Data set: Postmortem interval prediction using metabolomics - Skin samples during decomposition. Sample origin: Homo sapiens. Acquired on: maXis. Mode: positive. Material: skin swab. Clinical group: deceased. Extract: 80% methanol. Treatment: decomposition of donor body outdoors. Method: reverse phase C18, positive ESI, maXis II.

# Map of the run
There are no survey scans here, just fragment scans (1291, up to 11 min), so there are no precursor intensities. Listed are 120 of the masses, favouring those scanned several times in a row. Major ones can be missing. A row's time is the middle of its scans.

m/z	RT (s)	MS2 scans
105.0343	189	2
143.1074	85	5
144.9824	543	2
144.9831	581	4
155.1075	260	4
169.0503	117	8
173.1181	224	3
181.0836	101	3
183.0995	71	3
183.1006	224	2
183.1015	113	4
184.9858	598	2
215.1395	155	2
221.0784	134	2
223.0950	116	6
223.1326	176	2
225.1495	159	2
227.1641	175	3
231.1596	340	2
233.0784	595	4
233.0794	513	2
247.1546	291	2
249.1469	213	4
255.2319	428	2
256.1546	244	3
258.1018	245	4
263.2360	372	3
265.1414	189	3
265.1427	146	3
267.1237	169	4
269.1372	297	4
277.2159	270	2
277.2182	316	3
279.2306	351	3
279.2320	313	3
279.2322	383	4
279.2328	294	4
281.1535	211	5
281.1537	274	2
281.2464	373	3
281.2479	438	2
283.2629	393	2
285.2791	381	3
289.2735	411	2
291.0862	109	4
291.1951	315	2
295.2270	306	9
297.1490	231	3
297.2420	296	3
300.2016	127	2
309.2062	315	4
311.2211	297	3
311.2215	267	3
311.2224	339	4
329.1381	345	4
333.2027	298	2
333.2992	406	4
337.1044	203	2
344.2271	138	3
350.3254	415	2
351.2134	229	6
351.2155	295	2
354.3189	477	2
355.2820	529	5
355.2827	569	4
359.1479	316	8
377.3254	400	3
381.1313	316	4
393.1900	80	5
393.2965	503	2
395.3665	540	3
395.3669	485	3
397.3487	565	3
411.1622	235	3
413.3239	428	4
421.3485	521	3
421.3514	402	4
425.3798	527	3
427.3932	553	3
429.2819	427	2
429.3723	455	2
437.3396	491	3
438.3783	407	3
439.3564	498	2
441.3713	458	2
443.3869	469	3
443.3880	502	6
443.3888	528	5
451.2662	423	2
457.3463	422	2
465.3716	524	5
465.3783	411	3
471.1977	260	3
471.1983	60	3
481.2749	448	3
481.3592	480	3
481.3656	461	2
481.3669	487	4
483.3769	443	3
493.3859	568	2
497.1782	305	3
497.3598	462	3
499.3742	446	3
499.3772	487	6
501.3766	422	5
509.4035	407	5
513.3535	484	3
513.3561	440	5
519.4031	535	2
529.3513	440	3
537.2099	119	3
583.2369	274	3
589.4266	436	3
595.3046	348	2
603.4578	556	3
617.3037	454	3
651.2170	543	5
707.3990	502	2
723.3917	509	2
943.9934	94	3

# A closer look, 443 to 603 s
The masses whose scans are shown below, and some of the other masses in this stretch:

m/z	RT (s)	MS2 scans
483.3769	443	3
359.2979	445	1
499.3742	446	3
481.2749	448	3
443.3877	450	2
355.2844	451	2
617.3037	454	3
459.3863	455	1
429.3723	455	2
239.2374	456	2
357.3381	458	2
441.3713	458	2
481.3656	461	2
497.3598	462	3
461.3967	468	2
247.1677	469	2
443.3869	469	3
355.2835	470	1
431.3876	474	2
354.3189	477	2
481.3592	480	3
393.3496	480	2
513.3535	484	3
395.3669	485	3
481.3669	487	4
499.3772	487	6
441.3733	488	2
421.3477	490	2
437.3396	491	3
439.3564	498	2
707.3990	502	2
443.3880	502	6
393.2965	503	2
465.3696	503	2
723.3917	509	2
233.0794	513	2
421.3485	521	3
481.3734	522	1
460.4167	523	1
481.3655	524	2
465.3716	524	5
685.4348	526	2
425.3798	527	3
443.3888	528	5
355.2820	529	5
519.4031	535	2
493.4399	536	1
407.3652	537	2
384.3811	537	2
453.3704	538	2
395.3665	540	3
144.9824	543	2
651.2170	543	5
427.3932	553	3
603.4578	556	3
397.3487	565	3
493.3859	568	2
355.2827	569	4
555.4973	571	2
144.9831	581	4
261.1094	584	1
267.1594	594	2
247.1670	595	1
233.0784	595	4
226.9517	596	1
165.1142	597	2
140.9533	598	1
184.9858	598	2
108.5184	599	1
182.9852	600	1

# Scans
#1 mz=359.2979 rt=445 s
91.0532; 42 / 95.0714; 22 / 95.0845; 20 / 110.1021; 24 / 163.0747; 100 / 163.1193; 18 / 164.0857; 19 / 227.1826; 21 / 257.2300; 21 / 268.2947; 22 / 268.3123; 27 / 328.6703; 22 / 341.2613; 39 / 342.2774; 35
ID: Best ion formula, uncertain: C24H39O2+. A better scan would help confirm this. Much of the strong signal is not assigned to this ion.

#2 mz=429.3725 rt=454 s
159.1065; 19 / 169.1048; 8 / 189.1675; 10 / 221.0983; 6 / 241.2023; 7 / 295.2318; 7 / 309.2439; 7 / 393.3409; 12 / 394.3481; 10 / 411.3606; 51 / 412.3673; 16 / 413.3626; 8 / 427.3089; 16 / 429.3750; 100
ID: Losses from the precursor: H2O to 411.3606. Best ion formula, uncertain: C29H49O2+.

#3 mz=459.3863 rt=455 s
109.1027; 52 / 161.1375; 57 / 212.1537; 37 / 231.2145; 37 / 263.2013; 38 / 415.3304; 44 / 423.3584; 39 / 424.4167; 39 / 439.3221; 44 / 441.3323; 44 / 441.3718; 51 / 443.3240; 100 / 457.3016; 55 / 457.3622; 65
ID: Best ion formula, uncertain: C30H51O3+. A better scan would help confirm this. Much of the strong signal is not assigned to this ion.

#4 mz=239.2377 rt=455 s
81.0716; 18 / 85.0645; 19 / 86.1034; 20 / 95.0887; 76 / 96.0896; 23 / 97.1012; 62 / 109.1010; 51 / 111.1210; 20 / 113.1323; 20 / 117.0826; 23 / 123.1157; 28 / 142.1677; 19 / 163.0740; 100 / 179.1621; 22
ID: Composition C16H31O+; not identified further. A better scan would help confirm this. Much of the strong signal is not assigned to this ion.

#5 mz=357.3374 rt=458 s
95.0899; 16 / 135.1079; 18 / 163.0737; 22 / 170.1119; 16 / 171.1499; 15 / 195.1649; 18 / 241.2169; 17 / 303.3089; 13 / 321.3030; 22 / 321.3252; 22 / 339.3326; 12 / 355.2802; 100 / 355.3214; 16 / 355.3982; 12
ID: Losses from the precursor: 3 H2O to 303.3089. Best ion formula, uncertain: C22H45O3+. A better scan would help confirm this. Much of the strong signal is not assigned to this ion.

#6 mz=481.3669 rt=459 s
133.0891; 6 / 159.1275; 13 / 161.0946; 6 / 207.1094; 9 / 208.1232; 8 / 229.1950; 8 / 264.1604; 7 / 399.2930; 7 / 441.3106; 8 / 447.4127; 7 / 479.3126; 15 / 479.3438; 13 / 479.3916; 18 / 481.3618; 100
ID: Best ion formula, uncertain: C30H50NaO3+. This ion alone may not settle the call.

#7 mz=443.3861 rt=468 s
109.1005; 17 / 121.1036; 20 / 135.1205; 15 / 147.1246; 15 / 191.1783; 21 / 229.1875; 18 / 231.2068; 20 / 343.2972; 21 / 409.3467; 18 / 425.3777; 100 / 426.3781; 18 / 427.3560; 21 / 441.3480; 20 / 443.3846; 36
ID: Composition C30H51O2+; not identified further.

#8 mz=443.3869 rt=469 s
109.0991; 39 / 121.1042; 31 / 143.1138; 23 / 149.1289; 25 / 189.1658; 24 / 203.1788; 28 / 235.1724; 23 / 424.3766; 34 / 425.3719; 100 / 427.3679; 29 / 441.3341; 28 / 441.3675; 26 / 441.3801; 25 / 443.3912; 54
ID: Best ion formula, uncertain: C30H51O2+. Much of the strong signal is not assigned to this ion.

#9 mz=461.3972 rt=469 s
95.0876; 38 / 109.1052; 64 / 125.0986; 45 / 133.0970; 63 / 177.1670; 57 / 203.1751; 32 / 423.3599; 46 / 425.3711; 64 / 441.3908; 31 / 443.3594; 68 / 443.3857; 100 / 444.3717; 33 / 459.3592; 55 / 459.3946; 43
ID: Losses from the precursor: H2O to 443.3857. Best ion formula, uncertain: C30H53O3+. Much of the strong signal is not assigned to this ion.

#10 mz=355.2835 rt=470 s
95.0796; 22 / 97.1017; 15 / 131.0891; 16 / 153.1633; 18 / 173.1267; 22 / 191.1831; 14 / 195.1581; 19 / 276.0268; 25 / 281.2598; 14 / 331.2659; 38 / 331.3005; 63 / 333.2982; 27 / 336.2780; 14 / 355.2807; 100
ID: Best ion formula, uncertain: C21H39O4+. A better scan would help confirm this. Much of the strong signal is not assigned to this ion.

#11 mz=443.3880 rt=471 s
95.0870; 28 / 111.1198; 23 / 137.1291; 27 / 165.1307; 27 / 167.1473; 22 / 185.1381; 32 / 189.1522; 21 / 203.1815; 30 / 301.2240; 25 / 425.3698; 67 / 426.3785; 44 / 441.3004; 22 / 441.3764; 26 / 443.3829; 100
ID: By mass alone: 95.0870 C7H11+.

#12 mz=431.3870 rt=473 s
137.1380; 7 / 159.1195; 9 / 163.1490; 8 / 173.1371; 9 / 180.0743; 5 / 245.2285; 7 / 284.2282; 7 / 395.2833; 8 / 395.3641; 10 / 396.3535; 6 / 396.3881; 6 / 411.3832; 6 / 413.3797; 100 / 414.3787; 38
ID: Composition C29H51O2+; not identified further.

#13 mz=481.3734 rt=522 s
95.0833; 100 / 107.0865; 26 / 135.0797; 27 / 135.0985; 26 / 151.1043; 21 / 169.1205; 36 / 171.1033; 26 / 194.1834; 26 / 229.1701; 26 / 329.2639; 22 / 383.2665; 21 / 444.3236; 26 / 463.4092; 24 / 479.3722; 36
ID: By mass alone: 107.0865 C8H11+.

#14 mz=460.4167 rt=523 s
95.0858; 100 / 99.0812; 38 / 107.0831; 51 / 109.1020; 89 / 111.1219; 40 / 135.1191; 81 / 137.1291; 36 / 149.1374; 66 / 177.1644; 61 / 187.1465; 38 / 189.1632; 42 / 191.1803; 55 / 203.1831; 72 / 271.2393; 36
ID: Best ion formula, uncertain: C30H54NO2+.

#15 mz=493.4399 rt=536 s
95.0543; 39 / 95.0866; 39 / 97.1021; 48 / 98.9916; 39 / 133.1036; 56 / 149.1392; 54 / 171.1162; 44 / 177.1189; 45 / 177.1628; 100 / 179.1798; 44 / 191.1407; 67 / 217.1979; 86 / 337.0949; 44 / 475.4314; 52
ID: Losses from the precursor: H2O to 475.4314. By mass alone: 149.1392 C5H17N4O+, 97.1021 C7H13+, 95.0866 C7H11+.

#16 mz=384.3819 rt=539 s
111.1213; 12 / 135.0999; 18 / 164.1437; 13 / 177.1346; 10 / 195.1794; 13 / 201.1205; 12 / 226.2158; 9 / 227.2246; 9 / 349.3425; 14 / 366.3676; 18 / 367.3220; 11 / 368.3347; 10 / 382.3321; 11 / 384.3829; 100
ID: Best ion formula, uncertain: C24H50NO2+. A better scan would help confirm this.

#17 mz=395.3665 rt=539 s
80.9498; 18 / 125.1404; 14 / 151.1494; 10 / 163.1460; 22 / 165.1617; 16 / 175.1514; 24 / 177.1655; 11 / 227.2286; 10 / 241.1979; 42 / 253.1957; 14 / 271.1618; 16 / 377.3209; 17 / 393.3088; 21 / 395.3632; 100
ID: By mass alone: 151.1494 C11H19+.

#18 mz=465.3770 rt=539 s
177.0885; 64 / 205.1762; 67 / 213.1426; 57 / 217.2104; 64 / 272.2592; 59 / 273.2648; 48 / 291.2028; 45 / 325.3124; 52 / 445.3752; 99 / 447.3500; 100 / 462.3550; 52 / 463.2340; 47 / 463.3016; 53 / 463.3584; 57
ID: Losses from the precursor: HF to 445.3752.

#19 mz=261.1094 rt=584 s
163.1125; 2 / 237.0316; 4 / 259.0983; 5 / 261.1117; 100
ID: Composition C13H18NaO4+; not identified further. This ion alone may not settle the call.

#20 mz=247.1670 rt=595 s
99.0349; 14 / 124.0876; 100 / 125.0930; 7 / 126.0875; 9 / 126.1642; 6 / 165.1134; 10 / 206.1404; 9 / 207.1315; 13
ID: Best ion formula, uncertain: C12H19N6+. A better scan would help confirm this.

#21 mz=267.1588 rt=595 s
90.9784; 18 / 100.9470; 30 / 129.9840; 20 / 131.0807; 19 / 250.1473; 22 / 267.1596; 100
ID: Composition C15H23O4+; not identified further. A better scan would help confirm this.

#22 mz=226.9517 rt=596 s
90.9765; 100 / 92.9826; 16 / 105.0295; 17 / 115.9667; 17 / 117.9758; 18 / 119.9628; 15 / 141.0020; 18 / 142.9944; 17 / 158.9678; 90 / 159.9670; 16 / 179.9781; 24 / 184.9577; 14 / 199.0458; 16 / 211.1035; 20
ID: Likely salt cluster ion. A better scan would help confirm this.

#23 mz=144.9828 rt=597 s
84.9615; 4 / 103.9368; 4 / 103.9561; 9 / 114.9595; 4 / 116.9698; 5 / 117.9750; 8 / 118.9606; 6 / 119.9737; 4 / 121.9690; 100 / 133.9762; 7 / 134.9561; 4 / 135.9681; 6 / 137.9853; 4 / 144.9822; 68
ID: Best ion formula, uncertain: C5H2N2NaS+. A better scan would help confirm this. Much of the strong signal is not assigned to this ion.

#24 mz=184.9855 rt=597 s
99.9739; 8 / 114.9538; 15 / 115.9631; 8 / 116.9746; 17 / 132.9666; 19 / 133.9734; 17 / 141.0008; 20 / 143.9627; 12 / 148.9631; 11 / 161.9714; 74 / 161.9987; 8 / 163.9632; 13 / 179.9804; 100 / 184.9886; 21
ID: Likely inorganic or metal-containing ion.

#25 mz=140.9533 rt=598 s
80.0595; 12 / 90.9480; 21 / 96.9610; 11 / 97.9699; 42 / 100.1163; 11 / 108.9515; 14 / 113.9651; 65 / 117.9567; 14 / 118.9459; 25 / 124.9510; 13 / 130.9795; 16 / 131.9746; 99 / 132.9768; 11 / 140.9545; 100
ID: Likely inorganic or metal-containing ion. A better scan would help confirm this.

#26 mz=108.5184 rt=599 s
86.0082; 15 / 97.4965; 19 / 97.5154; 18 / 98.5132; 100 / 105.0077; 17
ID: Likely inorganic or metal-containing ion. A better scan would help confirm this.

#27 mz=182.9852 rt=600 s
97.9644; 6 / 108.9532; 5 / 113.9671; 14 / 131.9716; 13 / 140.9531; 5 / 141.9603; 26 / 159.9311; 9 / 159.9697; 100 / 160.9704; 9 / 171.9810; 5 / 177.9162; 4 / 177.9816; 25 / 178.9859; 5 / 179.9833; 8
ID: Likely inorganic or metal-containing ion.

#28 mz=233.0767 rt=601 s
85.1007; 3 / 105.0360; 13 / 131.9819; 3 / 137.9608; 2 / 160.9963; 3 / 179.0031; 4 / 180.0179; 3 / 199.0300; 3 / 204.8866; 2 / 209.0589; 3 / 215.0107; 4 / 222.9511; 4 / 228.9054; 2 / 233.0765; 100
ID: Best ion formula, uncertain: C11H14NaO4+. This ion alone may not settle the call.

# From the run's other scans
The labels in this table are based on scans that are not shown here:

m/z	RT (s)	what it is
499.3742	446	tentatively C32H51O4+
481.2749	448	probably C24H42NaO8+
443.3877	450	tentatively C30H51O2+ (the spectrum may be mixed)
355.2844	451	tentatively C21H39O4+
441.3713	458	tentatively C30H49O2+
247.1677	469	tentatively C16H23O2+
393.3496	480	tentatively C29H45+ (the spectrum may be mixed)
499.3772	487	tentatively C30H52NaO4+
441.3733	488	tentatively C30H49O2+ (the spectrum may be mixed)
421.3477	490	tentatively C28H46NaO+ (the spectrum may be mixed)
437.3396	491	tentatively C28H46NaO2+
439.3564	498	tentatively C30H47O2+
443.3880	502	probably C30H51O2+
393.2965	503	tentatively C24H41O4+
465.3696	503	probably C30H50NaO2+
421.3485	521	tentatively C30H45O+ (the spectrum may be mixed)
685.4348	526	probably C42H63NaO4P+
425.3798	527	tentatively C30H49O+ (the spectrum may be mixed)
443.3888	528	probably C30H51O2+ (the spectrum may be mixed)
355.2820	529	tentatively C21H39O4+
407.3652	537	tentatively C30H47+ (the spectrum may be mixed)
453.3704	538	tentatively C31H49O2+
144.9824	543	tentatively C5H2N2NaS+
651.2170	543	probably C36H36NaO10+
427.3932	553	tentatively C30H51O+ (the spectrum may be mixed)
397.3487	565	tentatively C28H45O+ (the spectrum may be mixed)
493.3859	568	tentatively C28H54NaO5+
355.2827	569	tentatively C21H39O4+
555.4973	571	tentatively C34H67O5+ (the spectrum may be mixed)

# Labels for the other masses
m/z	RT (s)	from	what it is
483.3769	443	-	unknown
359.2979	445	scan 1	tentatively C24H39O2+ (the spectrum may be mixed)
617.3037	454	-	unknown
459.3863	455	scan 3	tentatively C30H51O3+ (the spectrum may be mixed)
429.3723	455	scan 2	tentatively C29H49O2+
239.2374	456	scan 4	probably C16H31O+ (the spectrum may be mixed)
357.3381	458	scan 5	tentatively C22H45O3+ (the spectrum may be mixed)
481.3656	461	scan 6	tentatively C30H50NaO3+
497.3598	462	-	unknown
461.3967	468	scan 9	tentatively C30H53O3+ (the spectrum may be mixed)
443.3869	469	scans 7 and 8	C30H51O2+
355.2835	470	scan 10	tentatively C21H39O4+ (the spectrum may be mixed)
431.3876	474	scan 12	C29H51O2+
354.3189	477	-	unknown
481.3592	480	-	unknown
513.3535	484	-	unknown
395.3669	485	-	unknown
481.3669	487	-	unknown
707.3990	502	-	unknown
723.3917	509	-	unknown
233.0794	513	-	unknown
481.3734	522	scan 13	unknown
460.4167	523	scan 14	tentatively C30H54NO2+
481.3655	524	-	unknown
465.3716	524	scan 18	unknown
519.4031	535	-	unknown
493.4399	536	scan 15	unknown
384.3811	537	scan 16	tentatively C24H50NO2+
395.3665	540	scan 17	unknown
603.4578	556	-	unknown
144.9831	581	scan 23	tentatively C5H2N2NaS+ (the spectrum may be mixed)
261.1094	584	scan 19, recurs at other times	probably C13H18NaO4+ (perhaps background, or a peak's tail)
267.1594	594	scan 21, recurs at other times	probably C15H23O4+ (perhaps background, or a peak's tail)
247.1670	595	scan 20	tentatively C12H19N6+
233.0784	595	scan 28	tentatively C11H14NaO4+
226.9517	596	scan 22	probably a salt cluster ion
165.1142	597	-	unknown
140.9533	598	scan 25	probably an inorganic or metal-containing ion
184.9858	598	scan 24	probably an inorganic or metal-containing ion
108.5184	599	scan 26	probably an inorganic or metal-containing ion
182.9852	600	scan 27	probably an inorganic or metal-containing ion